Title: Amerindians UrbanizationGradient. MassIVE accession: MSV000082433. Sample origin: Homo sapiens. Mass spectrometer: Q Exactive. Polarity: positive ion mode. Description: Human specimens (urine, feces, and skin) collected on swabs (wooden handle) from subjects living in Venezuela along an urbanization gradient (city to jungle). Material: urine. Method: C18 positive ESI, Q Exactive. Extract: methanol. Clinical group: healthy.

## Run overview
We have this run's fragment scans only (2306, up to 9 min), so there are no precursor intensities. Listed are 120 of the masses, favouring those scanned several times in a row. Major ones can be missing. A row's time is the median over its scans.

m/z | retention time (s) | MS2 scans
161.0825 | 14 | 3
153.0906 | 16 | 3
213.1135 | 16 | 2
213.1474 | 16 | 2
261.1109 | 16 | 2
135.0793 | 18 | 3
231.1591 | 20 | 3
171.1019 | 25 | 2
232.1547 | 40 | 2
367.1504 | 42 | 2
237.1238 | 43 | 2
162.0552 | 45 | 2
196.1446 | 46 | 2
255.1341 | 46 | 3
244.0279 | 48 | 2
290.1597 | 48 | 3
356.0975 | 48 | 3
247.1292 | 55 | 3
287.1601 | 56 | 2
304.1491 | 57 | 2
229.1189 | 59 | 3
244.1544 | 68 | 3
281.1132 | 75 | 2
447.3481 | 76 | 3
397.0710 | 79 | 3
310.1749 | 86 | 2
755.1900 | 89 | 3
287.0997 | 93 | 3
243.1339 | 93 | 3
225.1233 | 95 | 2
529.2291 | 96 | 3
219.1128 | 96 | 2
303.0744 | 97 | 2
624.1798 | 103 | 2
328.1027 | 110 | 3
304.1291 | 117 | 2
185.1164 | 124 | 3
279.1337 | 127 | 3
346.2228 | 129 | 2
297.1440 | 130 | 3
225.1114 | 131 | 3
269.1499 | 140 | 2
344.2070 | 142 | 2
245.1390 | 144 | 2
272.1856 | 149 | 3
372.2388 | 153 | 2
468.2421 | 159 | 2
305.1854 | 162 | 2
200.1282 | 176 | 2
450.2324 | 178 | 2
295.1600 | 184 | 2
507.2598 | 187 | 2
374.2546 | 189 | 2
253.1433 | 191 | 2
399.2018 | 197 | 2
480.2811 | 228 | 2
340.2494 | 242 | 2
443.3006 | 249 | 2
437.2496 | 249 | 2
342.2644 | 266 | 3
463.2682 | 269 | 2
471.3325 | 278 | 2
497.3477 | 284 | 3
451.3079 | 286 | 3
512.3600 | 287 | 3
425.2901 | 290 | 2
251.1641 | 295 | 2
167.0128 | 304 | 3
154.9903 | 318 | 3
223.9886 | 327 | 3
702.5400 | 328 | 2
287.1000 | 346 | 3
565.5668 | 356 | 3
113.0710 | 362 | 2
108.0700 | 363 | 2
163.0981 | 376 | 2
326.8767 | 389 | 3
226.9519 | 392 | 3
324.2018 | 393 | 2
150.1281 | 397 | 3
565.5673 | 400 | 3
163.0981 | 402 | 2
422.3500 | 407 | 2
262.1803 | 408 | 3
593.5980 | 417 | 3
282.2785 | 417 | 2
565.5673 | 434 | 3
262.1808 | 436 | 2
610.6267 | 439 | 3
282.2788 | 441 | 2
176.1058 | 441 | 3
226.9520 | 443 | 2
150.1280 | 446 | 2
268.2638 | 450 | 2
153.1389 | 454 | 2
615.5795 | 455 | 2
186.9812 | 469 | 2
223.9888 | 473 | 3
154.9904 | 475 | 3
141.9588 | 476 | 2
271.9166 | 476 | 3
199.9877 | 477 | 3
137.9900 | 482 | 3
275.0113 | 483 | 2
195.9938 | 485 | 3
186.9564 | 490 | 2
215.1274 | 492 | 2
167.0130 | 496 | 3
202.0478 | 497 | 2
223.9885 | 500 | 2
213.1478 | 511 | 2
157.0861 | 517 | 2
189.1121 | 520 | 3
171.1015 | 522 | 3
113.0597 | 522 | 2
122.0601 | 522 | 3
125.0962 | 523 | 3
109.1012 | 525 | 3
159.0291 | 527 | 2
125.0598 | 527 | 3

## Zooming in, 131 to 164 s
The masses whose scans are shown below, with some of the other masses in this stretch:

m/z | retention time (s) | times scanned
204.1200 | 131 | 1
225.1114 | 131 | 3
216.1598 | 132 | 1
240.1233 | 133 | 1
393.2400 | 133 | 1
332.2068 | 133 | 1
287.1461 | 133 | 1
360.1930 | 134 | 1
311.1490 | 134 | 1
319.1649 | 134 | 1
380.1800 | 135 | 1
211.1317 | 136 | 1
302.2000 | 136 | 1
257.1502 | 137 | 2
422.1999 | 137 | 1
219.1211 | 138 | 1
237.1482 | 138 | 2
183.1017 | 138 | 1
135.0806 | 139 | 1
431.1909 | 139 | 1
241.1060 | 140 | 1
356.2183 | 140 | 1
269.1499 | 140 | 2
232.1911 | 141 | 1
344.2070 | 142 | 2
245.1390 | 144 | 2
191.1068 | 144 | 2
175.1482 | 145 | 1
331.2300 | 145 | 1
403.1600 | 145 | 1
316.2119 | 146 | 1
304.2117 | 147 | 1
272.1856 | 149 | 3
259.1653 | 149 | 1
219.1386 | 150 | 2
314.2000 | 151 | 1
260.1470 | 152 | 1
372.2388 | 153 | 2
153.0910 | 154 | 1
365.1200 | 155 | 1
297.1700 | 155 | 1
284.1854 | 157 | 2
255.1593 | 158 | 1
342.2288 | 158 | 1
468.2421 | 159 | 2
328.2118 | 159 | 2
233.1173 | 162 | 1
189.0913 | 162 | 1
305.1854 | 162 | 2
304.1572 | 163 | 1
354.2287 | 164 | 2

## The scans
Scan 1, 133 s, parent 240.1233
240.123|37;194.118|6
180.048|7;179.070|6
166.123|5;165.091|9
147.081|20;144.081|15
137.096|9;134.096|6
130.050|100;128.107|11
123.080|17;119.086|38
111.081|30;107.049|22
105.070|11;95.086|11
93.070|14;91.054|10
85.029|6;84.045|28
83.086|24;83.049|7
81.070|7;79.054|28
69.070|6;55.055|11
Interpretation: Composition C12H18NO4+; not identified further. Confidence 1.00. Likely class: Carboxylic acids and derivatives.
Fragment ions: 55.055 C4H7+ (C8H11NO4 lost); 69.070 C5H9+ (C7H9NO4 lost); 79.054 C6H7+ (C6H11NO4 lost); 81.070 C6H9+ (C6H9NO4 lost); 83.049 C5H7O+ (C7H11NO3 lost); 83.086 C6H11+ (C6H7NO4 lost); 84.045 C4H6NO+ (C8H12O3 lost); 85.029 C4H5O2+ (C8H13NO2 lost); 91.054 C7H7+ (C5H11NO4 lost); 93.070 C7H9+ (C5H9NO4 lost); 95.086 C7H11+ (C5H7NO4 lost); 105.070 C8H9+ (C4H9NO4 lost); 107.049 C7H7O+ (C5H11NO3 lost); 111.081 C7H11O+ (C5H7NO3 lost); 119.086 C9H11+ (C3H7NO4 lost); 123.080 C8H11O+ (C4H7NO3 lost); 128.107 C7H14NO+ (C5H4O3 lost); 130.050 C5H8NO3+ (C7H10O lost); 134.096 C9H12N+ (C3H6O4 lost); 137.096 C9H13O+ (C3H5NO3 lost); 144.081 C10H10N+; 147.081 C10H11O+ (C2H7NO3 lost); 165.091 C10H13O2+ (C2H5NO2 lost); 166.123 C10H16NO+ (C2H2O3 lost); 179.070 C10H11O3+ (C2H7NO lost); 194.118 C11H16NO2+ (CH2O2 lost); 240.123 precursor

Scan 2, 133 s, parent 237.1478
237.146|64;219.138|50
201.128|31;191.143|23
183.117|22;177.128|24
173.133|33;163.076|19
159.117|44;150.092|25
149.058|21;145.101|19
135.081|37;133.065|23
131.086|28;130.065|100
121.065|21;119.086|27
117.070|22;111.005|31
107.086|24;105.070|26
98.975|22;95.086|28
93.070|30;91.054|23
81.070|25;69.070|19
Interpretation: Composition C14H21O3+; not identified further. Confidence 0.92.
Fragment ions: 69.070 C5H9+ (C9H12O3 lost); 81.070 C6H9+ (C8H12O3 lost); 91.054 C7H7+ (C7H14O3 lost); 93.070 C7H9+ (C7H12O3 lost); 95.086 C7H11+ (C7H10O3 lost); 105.070 C8H9+ (C6H12O3 lost); 107.086 C8H11+ (C6H10O3 lost); 117.070 C9H9+ (C5H12O3 lost); 119.086 C9H11+ (C5H10O3 lost); 121.065 C8H9O+ (C6H12O2 lost); 131.086 C10H11+ (C4H10O3 lost); 133.065 C9H9O+ (C5H12O2 lost); 135.081 C9H11O+ (C5H10O2 lost); 145.101 C11H13+ (C3H8O3 lost); 159.117 C12H15+ (C2H6O3 lost); 163.076 C10H11O2+ (C4H10O lost); 173.133 C13H17+ (CH2O2 + H2O lost); 177.128 C12H17O+ (C2H4O2 lost); 183.117 C14H15+ (3 H2O lost); 191.143 C13H19O+ (CH2O2 lost); 201.128 C14H17O+ (2 H2O lost); 219.138 C14H19O2+ (H2O lost)

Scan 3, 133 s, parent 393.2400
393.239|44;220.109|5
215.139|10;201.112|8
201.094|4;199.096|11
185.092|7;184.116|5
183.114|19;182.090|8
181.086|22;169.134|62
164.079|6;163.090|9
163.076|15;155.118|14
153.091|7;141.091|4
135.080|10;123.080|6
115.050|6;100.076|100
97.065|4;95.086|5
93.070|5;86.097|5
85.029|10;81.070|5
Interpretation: Small ions: 115.050 C4H7N2O2+, 85.029 C4H5O2+, 81.070 C6H9+. Ranked ion formulas (unconfirmed): C21H33N2O5+ 0.14. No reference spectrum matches.

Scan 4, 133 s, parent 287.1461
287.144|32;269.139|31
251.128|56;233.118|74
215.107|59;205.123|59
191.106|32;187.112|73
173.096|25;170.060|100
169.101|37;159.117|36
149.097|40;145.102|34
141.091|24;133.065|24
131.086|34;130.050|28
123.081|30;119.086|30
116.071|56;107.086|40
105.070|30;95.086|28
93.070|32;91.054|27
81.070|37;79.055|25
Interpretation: Small ions: 169.101 C13H13+, 159.117 C12H15+, 149.097 C10H13O+, 145.102 C11H13+, 131.086 C10H11+, 119.086 C9H11+, 116.071 C5H10NO2+, 107.086 C8H11+, 105.070 C8H9+, 95.086 C7H11+, 93.070 C7H9+, 91.054 C7H7+, 81.070 C6H9+, 79.055 C6H7+. Possible markers: 91.054 (benzyl or tropylium). Formula: undetermined. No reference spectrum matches.

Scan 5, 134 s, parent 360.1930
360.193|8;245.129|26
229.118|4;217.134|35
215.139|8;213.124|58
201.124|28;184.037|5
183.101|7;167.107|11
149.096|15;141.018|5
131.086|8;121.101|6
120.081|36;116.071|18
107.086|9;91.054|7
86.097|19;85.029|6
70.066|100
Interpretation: Likely Phe-Pro-Pro, NC(Cc1ccccc1)C(=O)N1CCCC1C(=O)N1CCCC1C(=O)O or a close isomer (C19H25N3O4, [M+H]+). Confidence 0.75. Likely class: Polypeptides.
Fragment ions: 70.066 C4H8N+; 85.029 C4H5O2+; 86.097 C5H12N+; 91.054 C7H7+; 107.086 C8H11+; 116.071 C5H10NO2+; 120.081 C8H10N+; 121.101 C9H13+; 131.086 C10H11+; 141.018 C6H5O4+; 149.096 C10H13O+; 167.107 C10H15O2+ (C9H11N3O2 lost); 183.101 C10H15O3+ (C9H11N3O lost); 201.124 C9H17N2O3+ (C10H9NO lost); 213.124 C10H17N2O3+ (C9H9NO lost); 215.139 C10H19N2O3+ (C9H7NO lost); 217.134 C13H17N2O+ (C6H9NO3 lost); 229.118 C10H17N2O4+ (C9H9N lost); 245.129 C14H17N2O2+ (C5H9NO2 lost); 360.193 precursor

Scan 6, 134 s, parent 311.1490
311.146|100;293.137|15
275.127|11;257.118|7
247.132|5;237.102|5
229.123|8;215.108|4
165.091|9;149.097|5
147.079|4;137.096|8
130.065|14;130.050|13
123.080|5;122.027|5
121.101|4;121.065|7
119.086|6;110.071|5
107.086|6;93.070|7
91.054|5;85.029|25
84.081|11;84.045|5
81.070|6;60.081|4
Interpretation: Mass differences fit 2 H2O to 275.127, 3 H2O to 257.118, CH2O2 + H2O to 247.132, C6H10O4 to 165.091. Small ions: 149.097 C10H13O+, 137.096 C9H13O+, 130.065 C9H8N+, 130.050 C5H8NO3+, 121.101 C9H13+, 119.086 C9H11+, 110.071 C5H8N3+, 107.086 C8H11+, 93.070 C7H9+, 91.054 C7H7+, 85.029 C4H5O2+, 84.081 C5H10N+, 84.045 C4H6NO+, 81.070 C6H9+, 60.081 C3H10N+. Possible markers: 130.065 (indole methylene), 110.071 (histidine immonium), 91.054 (benzyl or tropylium). Formula: undetermined. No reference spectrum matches.

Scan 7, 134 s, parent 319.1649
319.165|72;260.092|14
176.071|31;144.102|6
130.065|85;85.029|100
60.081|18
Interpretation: [M+H]+ of C17H22N2O4, probably C[N+](C)(C)CC(CC(=O)[O-])OC(=O)Cc1c[nH]c2ccccc12. Confidence 0.72.
Possible structures for C17H22N2O4 [M+H]+ (probability): C[N+](C)(C)CC(CC(=O)[O-])OC(=O)Cc1c[nH]c2ccccc12: 0.72; none of these: 0.28
Fragment ions: 60.081 C3H10N+ protonated trimethylamine; 85.029 C4H5O2+ acylcarnitine marker; 130.065 C9H8N+ indolylmethyl (quinolinium); 144.102 C7H14NO2+ from *C(CC(=O)[O-])C[N+](C)(C)C; 176.071 C10H10NO2+ from *OC(=O)Cc1c[nH]c2ccccc12; 260.092 C14H14NO4+ (C3H9N lost); 319.165 precursor

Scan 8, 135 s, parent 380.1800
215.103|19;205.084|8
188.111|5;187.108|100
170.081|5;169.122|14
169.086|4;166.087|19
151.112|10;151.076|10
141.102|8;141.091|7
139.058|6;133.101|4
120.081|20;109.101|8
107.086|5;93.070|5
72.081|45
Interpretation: [M+H]+ of C18H25N3O6; a weak lead is Asp-Val-Phe, CC(C)C(NC(=O)C(N)CC(=O)O)C(=O)NC(Cc1ccccc1)C(=O)O or something close to it. Confidence 0.52.
Possible structures for C18H25N3O6 [M+H]+ (probability): Asp-Val-Phe, CC(C)C(NC(=O)C(N)CC(=O)O)C(=O)NC(Cc1ccccc1)C(=O)O: 0.29; none of these: 0.71
Fragment ions: 72.081 C4H10N+; 93.070 C7H9+; 107.086 C8H11+; 109.101 C8H13+; 120.081 C8H10N+; 133.101 C10H13+; 141.091 C8H13O2+; 141.102 C7H13N2O+; 151.076 C9H11O2+; 151.112 C10H15O+; 166.087 C9H12NO2+; 169.086 C9H13O3+; 169.122 C10H17O2+; 170.081 C8H12NO3+; 187.108 C8H15N2O3+ (C10H11NO3 lost); 215.103 C9H15N2O4+ (C9H11NO2 lost)

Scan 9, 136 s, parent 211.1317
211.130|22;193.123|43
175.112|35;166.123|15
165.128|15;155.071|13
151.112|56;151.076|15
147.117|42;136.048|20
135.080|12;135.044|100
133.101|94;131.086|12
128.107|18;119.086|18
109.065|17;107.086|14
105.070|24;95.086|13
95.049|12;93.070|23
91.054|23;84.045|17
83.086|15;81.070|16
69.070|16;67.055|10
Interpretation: [M+H]+ of C12H18O3, probably Jasmonic acid, CCC=CCC1C(=O)CCC1CC(=O)O. Confidence 0.79.
Possible structures for C12H18O3 [M+H]+ (probability): Jasmonic acid, CCC=CCC1C(=O)CCC1CC(=O)O: 0.79; none of these: 0.21
Fragment ions: 67.055 C5H7+ (C7H12O3 lost); 69.070 C5H9+ from *CC=CCC; 81.070 C6H9+ (C6H10O3 lost); 83.086 C6H11+ (C6H8O3 lost); 91.054 C7H7+ (C5H12O3 lost); 93.070 C7H9+ (C5H10O3 lost); 95.049 C6H7O+ (C6H12O2 lost); 95.086 C7H11+ (C5H8O3 lost); 105.070 C8H9+ (C4H10O3 lost); 107.086 C8H11+ (C4H8O3 lost); 109.065 C7H9O+ (C5H10O2 lost); 119.086 C9H11+ (C3H8O3 lost); 131.086 C10H11+; 133.101 C10H13+ (C2H6O3 lost); 135.080 C9H11O+ (C3H8O2 lost); 147.117 C11H15+ (CH2O2 + H2O lost); 151.076 C9H11O2+ (C3H8O lost); 151.112 C10H15O+ from *C1CCC(=O)C1CC=CCC; 155.071 C8H11O3+ from *CC1C(=O)CCC1CC(=O)O; 165.128 C11H17O+ (CH2O2 lost); 175.112 C12H15O+ (2 H2O lost); 193.123 C12H17O2+ (H2O lost)

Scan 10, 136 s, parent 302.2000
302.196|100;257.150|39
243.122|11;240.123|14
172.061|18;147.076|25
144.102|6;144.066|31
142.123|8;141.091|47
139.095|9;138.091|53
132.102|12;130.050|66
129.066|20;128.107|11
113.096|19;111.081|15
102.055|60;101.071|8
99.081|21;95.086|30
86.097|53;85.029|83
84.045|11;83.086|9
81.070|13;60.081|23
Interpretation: Small ions: 142.123 C8H16NO+, 102.055 C4H8NO2+, 101.071 C4H9N2O+, 95.086 C7H11+, 86.097 C5H12N+, 85.029 C4H5O2+, 84.045 C4H6NO+, 83.086 C6H11+, 81.070 C6H9+, 60.081 C3H10N+. Possible markers: 86.097 (leucine or isoleucine immonium), 85.029 (the acylcarnitine marker). Formula: undetermined. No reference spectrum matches.

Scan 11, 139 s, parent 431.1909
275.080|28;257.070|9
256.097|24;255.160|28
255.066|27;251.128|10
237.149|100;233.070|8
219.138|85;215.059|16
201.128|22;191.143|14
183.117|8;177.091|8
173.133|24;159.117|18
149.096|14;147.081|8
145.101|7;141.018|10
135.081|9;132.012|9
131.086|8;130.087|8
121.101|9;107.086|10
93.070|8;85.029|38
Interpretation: Ion C20H31O10+, likely [M+H]+ of C20H30O10; structure open. Confidence 0.93.
Fragment ions: 85.029 C4H5O2+; 93.070 C7H9+; 107.086 C8H11+; 121.101 C9H13+; 131.086 C10H11+; 135.081 C9H11O+; 141.018 C6H5O4+; 145.101 C11H13+; 147.081 C10H11O+; 149.096 C10H13O+; 159.117 C12H15+; 173.133 C13H17+; 177.091 C11H13O2+; 183.117 C14H15+; 191.143 C13H19O+; 201.128 C14H17O+; 219.138 C14H19O2+; 237.149 C14H21O3+ (C6H10O7 lost); 251.128 C14H19O4+ (C6H12O6 lost); 255.160 C14H23O4+ (C6H8O6 lost)

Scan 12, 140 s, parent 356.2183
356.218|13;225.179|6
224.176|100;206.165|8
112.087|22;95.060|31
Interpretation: Ion C17H30N3O5+, likely [M+H]+ of C17H29N3O5; structure open. Confidence 0.73.
Fragment ions: 95.060 C5H7N2+; 112.087 C5H10N3+; 206.165 C12H20N3+ (C5H10O5 lost); 224.176 C12H22N3O+ (C5H8O4 lost); 356.218 precursor

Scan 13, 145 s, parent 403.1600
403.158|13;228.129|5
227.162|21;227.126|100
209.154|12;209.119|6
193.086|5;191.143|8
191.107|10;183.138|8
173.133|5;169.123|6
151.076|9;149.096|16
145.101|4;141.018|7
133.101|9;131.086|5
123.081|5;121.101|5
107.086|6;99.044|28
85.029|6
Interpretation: Ion formula probably C16H28NaO10+. Confidence 0.56.
Fragment ions: 85.029 C4H5O2+; 99.044 C5H7O2+; 107.086 C8H11+; 121.101 C9H13+; 123.081 C8H11O+; 131.086 C10H11+; 133.101 C10H13+; 141.018 C6H5O4+; 145.101 C11H13+; 149.096 C10H13O+; 151.076 C9H11O2+; 169.123 C10H17O2+; 173.133 C13H17+; 183.138 C11H19O2+; 191.107 C12H15O2+; 191.143 C13H19O+; 193.086 C11H13O3+; 209.154 C13H21O2+ (C3H7NaO8 lost); 227.126 C10H20NaO4+ (C6H8O6 lost); 227.162 C11H24NaO3+ (C5H4O7 lost); 403.158 precursor

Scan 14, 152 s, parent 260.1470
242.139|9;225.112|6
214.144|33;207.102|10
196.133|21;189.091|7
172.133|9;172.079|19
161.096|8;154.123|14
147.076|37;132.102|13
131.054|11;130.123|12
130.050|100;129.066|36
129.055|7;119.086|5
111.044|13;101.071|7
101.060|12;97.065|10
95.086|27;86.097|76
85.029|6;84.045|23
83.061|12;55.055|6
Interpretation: Small ions: 119.086 C9H11+, 101.071 C4H9N2O+, 95.086 C7H11+, 86.097 C5H12N+, 83.061 C4H7N2+, 55.055 C4H7+. Possible markers: 86.097 (leucine or isoleucine immonium). Formula: undetermined. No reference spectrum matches.

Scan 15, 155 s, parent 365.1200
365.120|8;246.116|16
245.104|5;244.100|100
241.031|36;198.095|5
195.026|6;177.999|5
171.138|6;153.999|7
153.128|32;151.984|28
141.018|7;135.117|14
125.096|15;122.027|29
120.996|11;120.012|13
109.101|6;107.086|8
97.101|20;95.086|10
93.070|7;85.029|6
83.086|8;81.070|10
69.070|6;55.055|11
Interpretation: Ion C14H25N2O5S2+, likely [M+H]+ of C14H24N2O5S2; structure open. Confidence 0.79.
Fragment ions: 55.055 C4H7+; 69.070 C5H9+; 81.070 C6H9+; 83.086 C6H11+; 85.029 C4H5O2+; 93.070 C7H9+; 95.086 C7H11+; 97.101 C7H13+; 107.086 C8H11+; 109.101 C8H13+; 120.012 C3H6NO2S+; 120.996 C3H5O3S+; 122.027 C3H8NO2S+; 125.096 C8H13O+; 135.117 C10H15+; 141.018 C6H5O4+; 151.984 C3H6NO2S2+; 153.128 C10H17O+; 153.999 C3H8NO2S2+; 171.138 C10H19O2+ (C4H6N2O3S2 lost); 177.999 C5H8NO2S2+ (C9H17NO3 lost); 198.095 C10H16NOS+ (C4H9NO4S lost); 241.031 C6H13N2O4S2+ (C8H12O lost); 244.100 C11H18NO3S+ (C3H7NO2S lost); 246.116 C11H20NO3S+ (C3H5NO2S lost); 365.120 precursor

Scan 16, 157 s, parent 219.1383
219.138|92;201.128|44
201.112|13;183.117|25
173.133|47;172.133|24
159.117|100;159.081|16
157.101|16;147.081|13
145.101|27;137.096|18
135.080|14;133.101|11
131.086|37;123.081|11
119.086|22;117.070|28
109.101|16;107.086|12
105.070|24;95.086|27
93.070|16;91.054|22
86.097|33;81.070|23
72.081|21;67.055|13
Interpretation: Mass differences fit H2O to 201.128, 2 H2O to 183.117, CH2O2 to 173.133, C2H4O2 to 159.117. Small ions: 173.133 C13H17+, 159.117 C12H15+, 157.101 C12H13+, 145.101 C11H13+, 133.101 C10H13+, 131.086 C10H11+, 119.086 C9H11+, 117.070 C9H9+, 109.101 C8H13+, 107.086 C8H11+, 105.070 C8H9+, 95.086 C7H11+, 93.070 C7H9+, 91.054 C7H7+, 86.097 C5H12N+, 81.070 C6H9+, 72.081 C4H10N+, 67.055 C5H7+. Possible markers: 91.054 (benzyl or tropylium), 86.097 (leucine or isoleucine immonium). Formula: undetermined. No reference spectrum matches.

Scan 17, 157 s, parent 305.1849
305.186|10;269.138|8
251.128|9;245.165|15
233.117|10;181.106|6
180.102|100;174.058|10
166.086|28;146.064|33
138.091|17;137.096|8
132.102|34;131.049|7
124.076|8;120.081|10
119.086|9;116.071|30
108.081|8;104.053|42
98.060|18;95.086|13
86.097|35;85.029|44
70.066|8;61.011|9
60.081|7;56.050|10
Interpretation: Composition C17H25N2O3+; not identified further. This scan alone may not settle the call. Confidence 0.92.
Fragment ions: 56.050 C3H6N+; 60.081 C3H10N+; 70.066 C4H8N+; 85.029 C4H5O2+; 86.097 C5H12N+; 95.086 C7H11+; 98.060 C5H8NO+; 108.081 C7H10N+ (C10H15NO3 lost); 116.071 C5H10NO2+ (C12H15NO lost); 119.086 C9H11+ (C8H14N2O3 lost); 120.081 C8H10N+ (C9H15NO3 lost); 124.076 C7H10NO+ (C10H15NO2 lost); 131.049 C9H7O+ (C8H18N2O2 lost); 132.102 C6H14NO2+ (C11H11NO lost); 137.096 C9H13O+ (C8H12N2O2 lost); 138.091 C8H12NO+ (C9H13NO2 lost); 166.086 C9H12NO2+ (C8H13NO lost); 180.102 C10H14NO2+ (C7H11NO lost); 233.117 C14H17O3+ (C3H8N2 lost); 245.165 C15H21N2O+ (C2H4O2 lost); 305.186 precursor

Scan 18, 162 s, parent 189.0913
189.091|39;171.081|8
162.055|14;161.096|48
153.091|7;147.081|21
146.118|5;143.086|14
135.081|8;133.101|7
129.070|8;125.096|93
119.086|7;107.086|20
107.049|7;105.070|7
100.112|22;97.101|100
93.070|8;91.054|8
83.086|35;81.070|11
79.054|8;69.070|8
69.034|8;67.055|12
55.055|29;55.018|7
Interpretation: Composition C12H13O2+; not identified further.

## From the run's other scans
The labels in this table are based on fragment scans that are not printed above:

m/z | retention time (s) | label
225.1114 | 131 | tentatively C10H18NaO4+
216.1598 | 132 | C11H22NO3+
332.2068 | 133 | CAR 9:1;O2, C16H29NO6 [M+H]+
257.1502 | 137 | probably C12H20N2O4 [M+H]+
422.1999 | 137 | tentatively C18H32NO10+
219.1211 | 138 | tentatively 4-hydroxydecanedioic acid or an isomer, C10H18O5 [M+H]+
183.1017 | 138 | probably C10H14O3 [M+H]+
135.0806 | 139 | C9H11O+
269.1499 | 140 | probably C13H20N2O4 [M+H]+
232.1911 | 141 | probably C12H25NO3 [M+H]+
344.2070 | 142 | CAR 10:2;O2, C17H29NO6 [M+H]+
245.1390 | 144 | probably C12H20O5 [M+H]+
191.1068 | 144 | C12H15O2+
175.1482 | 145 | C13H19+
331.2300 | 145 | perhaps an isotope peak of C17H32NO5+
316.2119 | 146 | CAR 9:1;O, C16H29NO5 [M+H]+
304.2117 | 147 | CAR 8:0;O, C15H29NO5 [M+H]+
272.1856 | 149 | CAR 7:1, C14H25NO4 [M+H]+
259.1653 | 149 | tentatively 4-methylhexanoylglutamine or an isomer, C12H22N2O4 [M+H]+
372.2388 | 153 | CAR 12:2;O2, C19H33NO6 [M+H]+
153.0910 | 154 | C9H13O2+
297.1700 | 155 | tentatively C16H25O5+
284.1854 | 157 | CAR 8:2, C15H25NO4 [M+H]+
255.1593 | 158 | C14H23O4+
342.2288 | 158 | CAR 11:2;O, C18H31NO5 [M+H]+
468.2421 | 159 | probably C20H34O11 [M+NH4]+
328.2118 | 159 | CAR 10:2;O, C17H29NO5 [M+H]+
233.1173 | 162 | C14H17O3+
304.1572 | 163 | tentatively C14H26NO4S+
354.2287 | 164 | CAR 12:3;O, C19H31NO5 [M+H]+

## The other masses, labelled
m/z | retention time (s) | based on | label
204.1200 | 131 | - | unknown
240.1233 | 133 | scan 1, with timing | probably [M+H-NH3]+ of the molecule that gives 257.1502 (C12H20N2O4)
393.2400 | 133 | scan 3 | unknown
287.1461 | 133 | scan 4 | unknown
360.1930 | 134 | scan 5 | likely Phe-Pro-Pro or an isomer, C19H25N3O4 [M+H]+
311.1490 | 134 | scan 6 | unknown
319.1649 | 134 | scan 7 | likely C[N+](C)(C)CC(CC(=O)[O-])OC(=O)Cc1c[nH]c2ccccc12, C17H22N2O4 [M+H]+
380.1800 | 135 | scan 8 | tentatively Asp-Val-Phe or an isomer, C18H25N3O6 [M+H]+
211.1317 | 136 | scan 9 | likely Jasmonic acid, C12H18O3 [M+H]+
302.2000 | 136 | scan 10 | unknown
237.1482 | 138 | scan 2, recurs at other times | C14H21O3+ (perhaps background, or a peak's tail)
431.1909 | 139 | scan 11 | probably C20H30O10 [M+H]+
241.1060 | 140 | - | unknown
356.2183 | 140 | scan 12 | probably C17H29N3O5 [M+H]+
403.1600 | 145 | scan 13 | tentatively C16H28NaO10+
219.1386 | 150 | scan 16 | unknown
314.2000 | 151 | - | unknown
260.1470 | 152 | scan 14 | unknown
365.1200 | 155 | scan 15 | probably C14H24N2O5S2 [M+H]+
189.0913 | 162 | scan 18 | probably C12H13O2+
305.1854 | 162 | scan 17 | probably C17H25N2O3+

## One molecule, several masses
- At 137 s, 2 masses probably come from one molecule, C12H20N2O4: 257.1502 [M+H]+ and 240.1233 [M+H-NH3]+.